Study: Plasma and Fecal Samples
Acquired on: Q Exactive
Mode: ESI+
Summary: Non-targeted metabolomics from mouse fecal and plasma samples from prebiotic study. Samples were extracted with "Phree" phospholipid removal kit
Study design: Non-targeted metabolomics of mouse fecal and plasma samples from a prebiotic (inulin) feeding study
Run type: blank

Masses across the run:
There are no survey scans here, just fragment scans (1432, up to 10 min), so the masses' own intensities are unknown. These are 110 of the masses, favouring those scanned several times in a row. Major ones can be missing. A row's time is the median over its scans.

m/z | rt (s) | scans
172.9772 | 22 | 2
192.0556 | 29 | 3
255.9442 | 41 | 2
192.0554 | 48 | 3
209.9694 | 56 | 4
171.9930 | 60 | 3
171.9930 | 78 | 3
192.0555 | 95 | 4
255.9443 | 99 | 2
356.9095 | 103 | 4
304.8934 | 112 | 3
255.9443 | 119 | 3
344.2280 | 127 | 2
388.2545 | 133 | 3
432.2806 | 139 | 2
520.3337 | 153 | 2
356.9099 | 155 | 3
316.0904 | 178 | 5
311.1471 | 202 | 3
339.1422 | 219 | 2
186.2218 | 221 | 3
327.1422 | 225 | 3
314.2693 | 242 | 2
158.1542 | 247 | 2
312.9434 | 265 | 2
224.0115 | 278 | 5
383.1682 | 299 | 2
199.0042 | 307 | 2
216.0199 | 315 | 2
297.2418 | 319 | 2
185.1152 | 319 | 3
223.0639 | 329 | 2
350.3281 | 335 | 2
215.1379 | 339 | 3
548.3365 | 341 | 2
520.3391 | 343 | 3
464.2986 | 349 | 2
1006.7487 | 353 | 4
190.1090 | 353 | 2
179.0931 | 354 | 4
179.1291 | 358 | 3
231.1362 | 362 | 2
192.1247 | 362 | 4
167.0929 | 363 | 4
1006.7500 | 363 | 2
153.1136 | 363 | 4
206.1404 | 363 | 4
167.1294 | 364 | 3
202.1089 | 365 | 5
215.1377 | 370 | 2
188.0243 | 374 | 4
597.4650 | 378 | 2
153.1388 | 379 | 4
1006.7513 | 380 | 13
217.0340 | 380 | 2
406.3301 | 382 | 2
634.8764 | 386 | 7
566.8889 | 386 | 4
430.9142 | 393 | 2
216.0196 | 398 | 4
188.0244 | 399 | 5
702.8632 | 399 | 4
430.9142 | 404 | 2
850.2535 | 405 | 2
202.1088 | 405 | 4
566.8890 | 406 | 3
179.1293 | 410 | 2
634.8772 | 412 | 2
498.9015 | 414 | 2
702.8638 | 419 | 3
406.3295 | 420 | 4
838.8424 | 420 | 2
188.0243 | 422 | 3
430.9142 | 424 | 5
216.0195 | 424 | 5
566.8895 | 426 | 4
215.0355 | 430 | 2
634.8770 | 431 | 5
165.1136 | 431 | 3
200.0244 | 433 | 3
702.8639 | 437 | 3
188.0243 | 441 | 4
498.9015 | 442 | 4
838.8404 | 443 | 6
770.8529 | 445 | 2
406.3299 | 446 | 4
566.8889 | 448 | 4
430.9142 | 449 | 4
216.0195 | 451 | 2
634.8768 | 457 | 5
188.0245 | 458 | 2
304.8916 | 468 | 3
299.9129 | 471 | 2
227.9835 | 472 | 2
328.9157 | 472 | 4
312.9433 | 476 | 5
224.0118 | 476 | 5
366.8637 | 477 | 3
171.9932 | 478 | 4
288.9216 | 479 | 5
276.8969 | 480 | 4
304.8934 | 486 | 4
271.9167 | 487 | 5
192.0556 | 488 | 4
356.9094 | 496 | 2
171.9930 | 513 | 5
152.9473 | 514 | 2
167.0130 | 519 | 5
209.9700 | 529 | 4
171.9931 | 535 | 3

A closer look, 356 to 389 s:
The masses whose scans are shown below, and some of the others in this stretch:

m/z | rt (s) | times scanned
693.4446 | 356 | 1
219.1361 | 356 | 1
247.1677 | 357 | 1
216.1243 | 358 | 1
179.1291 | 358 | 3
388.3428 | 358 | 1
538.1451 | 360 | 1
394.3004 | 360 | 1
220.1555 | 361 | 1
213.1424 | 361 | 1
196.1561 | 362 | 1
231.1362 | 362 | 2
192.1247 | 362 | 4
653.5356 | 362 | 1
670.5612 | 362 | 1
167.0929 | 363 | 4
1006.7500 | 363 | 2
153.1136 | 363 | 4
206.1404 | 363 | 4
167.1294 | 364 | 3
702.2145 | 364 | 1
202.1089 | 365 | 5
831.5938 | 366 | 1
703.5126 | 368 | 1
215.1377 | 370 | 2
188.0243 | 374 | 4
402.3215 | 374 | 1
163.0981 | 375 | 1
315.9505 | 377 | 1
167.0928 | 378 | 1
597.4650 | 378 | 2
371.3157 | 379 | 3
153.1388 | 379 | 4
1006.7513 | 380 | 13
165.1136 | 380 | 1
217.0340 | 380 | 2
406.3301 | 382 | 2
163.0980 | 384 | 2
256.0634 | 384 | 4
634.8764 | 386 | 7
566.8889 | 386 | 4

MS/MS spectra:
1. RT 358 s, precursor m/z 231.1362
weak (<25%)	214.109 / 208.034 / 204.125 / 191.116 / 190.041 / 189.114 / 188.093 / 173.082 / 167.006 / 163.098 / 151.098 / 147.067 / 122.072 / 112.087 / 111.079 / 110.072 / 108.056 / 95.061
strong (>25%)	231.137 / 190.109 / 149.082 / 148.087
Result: Tentative composition C11H15N6+. This ion alone may not settle the call. Estimated probability 0.53.
Annotated peaks: 231.137 = C11H15N6+ (precursor); 214.109 = C11H12N5+ loss of NH3; 204.125 = C10H14N5+ loss of HCN; 191.116 = C9H13N5+•; 190.109 = C9H12N5+ loss of C2H3N; 189.114 = C10H13N4+ loss of CH2N2; 188.093 = C9H10N5+ loss of C2H5N; 173.082 = C9H9N4+ loss of C2H6N2; 163.098 = C8H11N4+ loss of C3H4N2; 151.098 = C7H11N4+ loss of C4H4N2; 149.082 = C7H9N4+ loss of C4H6N2; 148.087 = C8H10N3+ loss of C3H5N3; 147.067 = C7H7N4+ loss of C4H8N2; 122.072 = C6H8N3+; 112.087 = C5H10N3+; 110.072 = C5H8N3+; 108.056 = C5H6N3+; 95.061 = C5H7N2+

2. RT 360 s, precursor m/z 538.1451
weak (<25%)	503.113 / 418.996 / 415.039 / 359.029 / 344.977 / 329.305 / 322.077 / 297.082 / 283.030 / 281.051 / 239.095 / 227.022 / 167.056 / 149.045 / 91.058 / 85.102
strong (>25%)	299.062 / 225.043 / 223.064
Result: Reads as siloxane background ion. Estimated probability 0.95.

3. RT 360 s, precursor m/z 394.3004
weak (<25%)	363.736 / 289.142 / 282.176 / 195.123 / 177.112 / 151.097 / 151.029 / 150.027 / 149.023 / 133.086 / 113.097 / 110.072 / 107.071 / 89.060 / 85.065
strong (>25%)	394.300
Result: No confident formula. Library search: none.

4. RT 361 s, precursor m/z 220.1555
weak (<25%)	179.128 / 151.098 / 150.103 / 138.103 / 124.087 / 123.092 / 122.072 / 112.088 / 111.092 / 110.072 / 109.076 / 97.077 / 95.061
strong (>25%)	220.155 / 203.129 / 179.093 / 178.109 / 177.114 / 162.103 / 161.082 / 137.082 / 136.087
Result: Tentative composition C11H18N5+. Estimated probability 0.52.
Annotated peaks: 220.155 = C11H18N5+ (precursor); 203.129 = C11H15N4+ loss of NH3; 178.109 = C8H12N5+ loss of C3H6; 162.103 = C9H12N3+ loss of C2H6N2; 161.082 = C8H9N4+ loss of C3H9N; 151.098 = C7H11N4+ loss of C4H7N; 150.103 = C8H12N3+ loss of C3H6N2; 138.103 = C7H12N3+ loss of C4H6N2; 137.082 = C6H9N4+ loss of C5H9N; 136.087 = C7H10N3+ loss of C4H8N2; 124.087 = C6H10N3+ loss of C5H8N2; 123.092 = C7H11N2+ loss of C4H7N3; 122.072 = C6H8N3+ loss of C5H10N2; 112.088 = C5H10N3+; 111.092 = C6H11N2+; 110.072 = C5H8N3+; 109.076 = C6H9N2+; 97.077 = C5H9N2+; 95.061 = C5H7N2+

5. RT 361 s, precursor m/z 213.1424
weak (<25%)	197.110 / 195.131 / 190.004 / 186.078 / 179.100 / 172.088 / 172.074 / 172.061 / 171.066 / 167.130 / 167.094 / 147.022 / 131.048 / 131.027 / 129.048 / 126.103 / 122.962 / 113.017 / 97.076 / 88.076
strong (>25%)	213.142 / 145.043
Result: Neutral losses: H2O to 195.131. No confident formula. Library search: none.

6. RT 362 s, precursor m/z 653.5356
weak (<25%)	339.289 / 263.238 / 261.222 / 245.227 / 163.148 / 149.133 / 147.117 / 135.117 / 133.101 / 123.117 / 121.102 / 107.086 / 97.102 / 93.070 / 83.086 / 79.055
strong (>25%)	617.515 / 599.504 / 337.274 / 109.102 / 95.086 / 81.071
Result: Tentative composition C39H73O7+.
Annotated peaks: 617.515 = C39H69O5+ loss of 2 H2O; 599.504 = C39H67O4+ loss of 3 H2O; 339.289 = C21H39O3+; 337.274 = C21H37O3+; 263.238 = C18H31O+; 261.222 = C18H29O+; 245.227 = C18H29+; 163.148 = C12H19+; 149.133 = C11H17+; 147.117 = C11H15+; 135.117 = C10H15+; 133.101 = C10H13+; 123.117 = C9H15+; 121.102 = C9H13+; 109.102 = C8H13+; 107.086 = C8H11+; 97.102 = C7H13+; 95.086 = C7H11+; 93.070 = C7H9+; 83.086 = C6H11+; 81.071 = C6H9+; 79.055 = C6H7+

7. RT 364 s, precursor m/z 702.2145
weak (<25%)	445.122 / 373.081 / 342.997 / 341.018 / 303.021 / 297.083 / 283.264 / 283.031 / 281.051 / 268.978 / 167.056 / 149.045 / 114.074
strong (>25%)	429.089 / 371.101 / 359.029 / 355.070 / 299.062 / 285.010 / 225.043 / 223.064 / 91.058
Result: Reads as siloxane background ion. Estimated probability 0.95.

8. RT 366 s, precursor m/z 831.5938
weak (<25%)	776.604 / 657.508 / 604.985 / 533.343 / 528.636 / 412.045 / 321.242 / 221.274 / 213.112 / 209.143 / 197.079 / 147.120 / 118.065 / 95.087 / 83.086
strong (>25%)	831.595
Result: No confident formula. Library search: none.

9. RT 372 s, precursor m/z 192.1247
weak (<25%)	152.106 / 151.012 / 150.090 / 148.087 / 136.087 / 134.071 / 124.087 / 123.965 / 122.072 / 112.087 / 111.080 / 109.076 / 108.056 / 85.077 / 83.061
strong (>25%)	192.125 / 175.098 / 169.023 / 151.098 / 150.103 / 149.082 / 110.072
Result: Ion formula C9H14N5+; adduct and structure open. Estimated probability 0.99.
Annotated peaks: 192.125 = C9H14N5+ (precursor); 175.098 = C9H11N4+ loss of NH3; 152.106 = C7H12N4+•; 151.098 = C7H11N4+ loss of C2H3N; 150.103 = C8H12N3+ loss of CH2N2; 150.090 = C7H10N4+•; 149.082 = C7H9N4+ loss of C2H5N; 148.087 = C8H10N3+ loss of CH4N2; 136.087 = C7H10N3+ loss of C2H4N2; 134.071 = C7H8N3+ loss of C2H6N2; 124.087 = C6H10N3+ loss of C3H4N2; 122.072 = C6H8N3+ loss of C3H6N2; 112.087 = C5H10N3+ loss of C4H4N2; 110.072 = C5H8N3+ loss of C4H6N2; 109.076 = C6H9N2+ loss of C3H5N3; 108.056 = C5H6N3+ loss of C4H8N2; 85.077 = C4H9N2+; 83.061 = C4H7N2+

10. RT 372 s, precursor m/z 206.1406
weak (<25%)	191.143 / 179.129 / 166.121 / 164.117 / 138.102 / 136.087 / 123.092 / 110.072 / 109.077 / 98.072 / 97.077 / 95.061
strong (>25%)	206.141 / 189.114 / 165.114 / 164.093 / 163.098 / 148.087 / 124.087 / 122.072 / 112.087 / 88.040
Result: Ion formula C10H16N5+; adduct and structure open. Estimated probability 0.97.
Annotated peaks: 206.141 = C10H16N5+ (precursor); 189.114 = C10H13N4+ loss of NH3; 179.129 = C9H15N4+ loss of HCN; 166.121 = C8H14N4+•; 165.114 = C8H13N4+ loss of C2H3N; 164.093 = C7H10N5+ loss of C3H6; 163.098 = C8H11N4+ loss of C2H5N; 148.087 = C8H10N3+ loss of C2H6N2; 138.102 = C7H12N3+ loss of C3H4N2; 136.087 = C7H10N3+ loss of C3H6N2; 124.087 = C6H10N3+ loss of C4H6N2; 123.092 = C7H11N2+ loss of C3H5N3; 122.072 = C6H8N3+ loss of C4H8N2; 112.087 = C5H10N3+ loss of C5H6N2; 110.072 = C5H8N3+ loss of C5H8N2; 109.077 = C6H9N2+ loss of C4H7N3; 98.072 = C4H8N3+; 97.077 = C5H9N2+; 95.061 = C5H7N2+

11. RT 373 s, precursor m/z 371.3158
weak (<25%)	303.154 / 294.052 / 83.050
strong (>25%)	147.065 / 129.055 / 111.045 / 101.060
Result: Neutral formula C22H42O4 ([M+H]+); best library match Di(2-ethylhexyl) adipate, SMILES CCCCC(CC)COC(=O)CCCCC(=O)OCC(CC)CCCC.
Annotated peaks: 147.065 = C6H11O4+; 129.055 = C6H9O3+; 111.045 = C6H7O2+; 101.060 = C5H9O2+; 83.050 = C5H7O+

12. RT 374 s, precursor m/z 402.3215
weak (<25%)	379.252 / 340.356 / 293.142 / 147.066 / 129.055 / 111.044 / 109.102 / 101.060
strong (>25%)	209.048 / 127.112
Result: Ion C22H44NO5+, likely [M+NH4]+ of C22H40O5; structure open. Estimated probability 0.80.
Annotated peaks: 129.055 = C6H9O3+; 127.112 = C8H15O+; 111.044 = C6H7O2+; 109.102 = C8H13+; 101.060 = C5H9O2+

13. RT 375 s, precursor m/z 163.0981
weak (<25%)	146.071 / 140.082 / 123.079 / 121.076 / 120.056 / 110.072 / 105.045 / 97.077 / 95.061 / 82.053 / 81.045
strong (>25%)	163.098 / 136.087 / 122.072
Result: Ion formula C8H11N4+; adduct and structure open. Estimated probability 1.00.
Annotated peaks: 163.098 = C8H11N4+ (precursor); 146.071 = C8H8N3+ loss of NH3; 136.087 = C7H10N3+ loss of HCN; 123.079 = C6H9N3+•; 122.072 = C6H8N3+ loss of C2H3N; 121.076 = C7H9N2+ loss of CH2N2; 97.077 = C5H9N2+ loss of C3H2N2; 95.061 = C5H7N2+ loss of C3H4N2; 81.045 = C4H5N2+ loss of C4H6N2

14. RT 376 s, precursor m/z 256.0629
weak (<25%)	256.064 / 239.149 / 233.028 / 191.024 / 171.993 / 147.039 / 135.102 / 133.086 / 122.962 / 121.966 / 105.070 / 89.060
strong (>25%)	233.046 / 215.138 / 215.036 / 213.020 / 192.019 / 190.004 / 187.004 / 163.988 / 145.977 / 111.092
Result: Probably not a sample metabolite as such: iron adduct ion, FeC8H16N4O2+. Estimated probability 0.85.

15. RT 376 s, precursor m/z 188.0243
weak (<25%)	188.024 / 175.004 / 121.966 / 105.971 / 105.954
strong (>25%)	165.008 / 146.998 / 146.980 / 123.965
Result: Probably not a sample metabolite as such: iron adduct ion, FeC5H12N2O2+. Estimated probability 0.81.

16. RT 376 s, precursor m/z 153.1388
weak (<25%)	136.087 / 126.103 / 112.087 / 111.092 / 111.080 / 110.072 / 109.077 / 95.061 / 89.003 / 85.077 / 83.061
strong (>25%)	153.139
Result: Tentative composition C9H17N2+. The call may need more than this one scan.

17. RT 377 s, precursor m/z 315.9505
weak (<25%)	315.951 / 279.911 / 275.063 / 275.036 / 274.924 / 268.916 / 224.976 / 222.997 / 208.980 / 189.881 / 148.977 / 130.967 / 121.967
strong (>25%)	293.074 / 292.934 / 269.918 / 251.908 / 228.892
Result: Reads as inorganic or metal-containing ion. Estimated probability 0.80.

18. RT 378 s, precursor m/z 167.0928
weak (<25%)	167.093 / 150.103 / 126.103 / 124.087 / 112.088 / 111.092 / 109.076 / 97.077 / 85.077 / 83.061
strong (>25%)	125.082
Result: Ion C7H11N4O+, likely [M+H]+ of C7H10N4O; structure open. Estimated probability 0.94.
Structure candidates for C7H10N4O [M+H]+, most likely first: CC(=O)Nc1nc(C)nc(C)n1 (in silico) 0.06; CC(=O)Nc1nnc(C)c(C)n1 (in silico) 0.05; N-[6-(methylamino)pyrimidin-4-yl]acetamide, CNc1cc(NC(C)=O)ncn1 0.04; not listed 0.85
Annotated peaks: 167.093 = C7H11N4O+ (precursor); 125.082 = C5H9N4+ loss of C2H2O; 124.087 = C6H10N3+ loss of HNCO; 109.076 = C6H9N2+ loss of CH2N2O

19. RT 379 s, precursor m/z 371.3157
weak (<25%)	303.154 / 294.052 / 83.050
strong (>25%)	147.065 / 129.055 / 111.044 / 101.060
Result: Level 2: Di(2-ethylhexyl) adipate | C22H42O4 | [M+H]+ | CCCCC(CC)COC(=O)CCCCC(=O)OCC(CC)CCCC.
Annotated peaks: 147.065 = C6H11O4+; 129.055 = C6H9O3+; 111.044 = C6H7O2+; 101.060 = C5H9O2+; 83.050 = C5H7O+

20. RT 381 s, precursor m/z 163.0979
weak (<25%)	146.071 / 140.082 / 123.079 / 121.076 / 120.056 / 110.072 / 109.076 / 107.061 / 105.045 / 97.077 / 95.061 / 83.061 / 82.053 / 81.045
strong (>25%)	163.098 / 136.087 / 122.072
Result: Ion formula C8H11N4+; adduct and structure open. Estimated probability 1.00.
Annotated peaks: 163.098 = C8H11N4+ (precursor); 146.071 = C8H8N3+ loss of NH3; 136.087 = C7H10N3+ loss of HCN; 123.079 = C6H9N3+•; 122.072 = C6H8N3+ loss of C2H3N; 121.076 = C7H9N2+ loss of CH2N2; 97.077 = C5H9N2+ loss of C3H2N2; 95.061 = C5H7N2+ loss of C3H4N2; 81.045 = C4H5N2+ loss of C4H6N2

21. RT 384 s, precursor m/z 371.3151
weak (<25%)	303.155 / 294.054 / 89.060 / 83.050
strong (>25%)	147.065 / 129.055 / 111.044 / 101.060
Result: C22H42O4, [M+H]+: Di(2-ethylhexyl) adipate or an isomer (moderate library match). CCCCC(CC)COC(=O)CCCCC(=O)OCC(CC)CCCC.
Annotated peaks: 147.065 = C6H11O4+; 129.055 = C6H9O3+; 111.044 = C6H7O2+; 101.060 = C5H9O2+; 83.050 = C5H7O+

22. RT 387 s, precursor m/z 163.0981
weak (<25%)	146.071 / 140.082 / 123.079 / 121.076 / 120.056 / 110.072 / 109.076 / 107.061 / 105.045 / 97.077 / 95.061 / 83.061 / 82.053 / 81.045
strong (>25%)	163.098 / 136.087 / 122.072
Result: Ion formula C8H11N4+; adduct and structure open. Estimated probability 1.00.
Annotated peaks: 163.098 = C8H11N4+ (precursor); 146.071 = C8H8N3+ loss of NH3; 136.087 = C7H10N3+ loss of HCN; 123.079 = C6H9N3+•; 122.072 = C6H8N3+ loss of C2H3N; 121.076 = C7H9N2+ loss of CH2N2; 97.077 = C5H9N2+ loss of C3H2N2; 95.061 = C5H7N2+ loss of C3H4N2; 81.045 = C4H5N2+ loss of C4H6N2

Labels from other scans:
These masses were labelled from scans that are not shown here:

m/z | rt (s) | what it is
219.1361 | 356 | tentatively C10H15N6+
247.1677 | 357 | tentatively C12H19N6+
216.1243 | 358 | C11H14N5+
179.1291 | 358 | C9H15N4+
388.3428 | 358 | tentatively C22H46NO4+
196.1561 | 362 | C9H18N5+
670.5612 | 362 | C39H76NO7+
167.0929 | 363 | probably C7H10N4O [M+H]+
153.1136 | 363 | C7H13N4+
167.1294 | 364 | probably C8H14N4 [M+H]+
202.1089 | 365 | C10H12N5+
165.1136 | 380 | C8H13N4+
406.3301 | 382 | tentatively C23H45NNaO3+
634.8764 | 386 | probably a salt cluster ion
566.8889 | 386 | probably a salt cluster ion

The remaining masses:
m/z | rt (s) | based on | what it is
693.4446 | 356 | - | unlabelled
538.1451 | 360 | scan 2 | probably a siloxane background ion
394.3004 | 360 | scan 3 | unlabelled
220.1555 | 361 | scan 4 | tentatively C11H18N5+
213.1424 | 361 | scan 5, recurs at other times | unlabelled (perhaps background, or a peak's tail)
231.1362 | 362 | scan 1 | tentatively C11H15N6+
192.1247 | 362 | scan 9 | C9H14N5+
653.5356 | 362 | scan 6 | tentatively C39H73O7+
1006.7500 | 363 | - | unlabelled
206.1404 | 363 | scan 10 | C10H16N5+
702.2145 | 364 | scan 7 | probably a siloxane background ion
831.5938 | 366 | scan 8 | unlabelled
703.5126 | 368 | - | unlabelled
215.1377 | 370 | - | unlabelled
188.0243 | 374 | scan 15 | probably an iron adduct ion
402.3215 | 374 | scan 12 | probably C22H40O5 [M+NH4]+
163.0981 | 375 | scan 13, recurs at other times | C8H11N4+ (perhaps background, or a peak's tail)
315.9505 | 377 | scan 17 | probably an inorganic or metal-containing ion
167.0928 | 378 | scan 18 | probably C7H10N4O [M+H]+
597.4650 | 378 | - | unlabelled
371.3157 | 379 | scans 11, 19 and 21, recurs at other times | putatively Di(2-ethylhexyl) adipate, C22H42O4 [M+H]+, usually a lab contaminant (perhaps background, or a peak's tail)
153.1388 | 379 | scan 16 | tentatively C9H17N2+
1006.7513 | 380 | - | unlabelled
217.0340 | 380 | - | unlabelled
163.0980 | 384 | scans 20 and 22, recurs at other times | C8H11N4+ (perhaps background, or a peak's tail)
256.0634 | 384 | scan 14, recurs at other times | probably an iron adduct ion (perhaps background, or a peak's tail)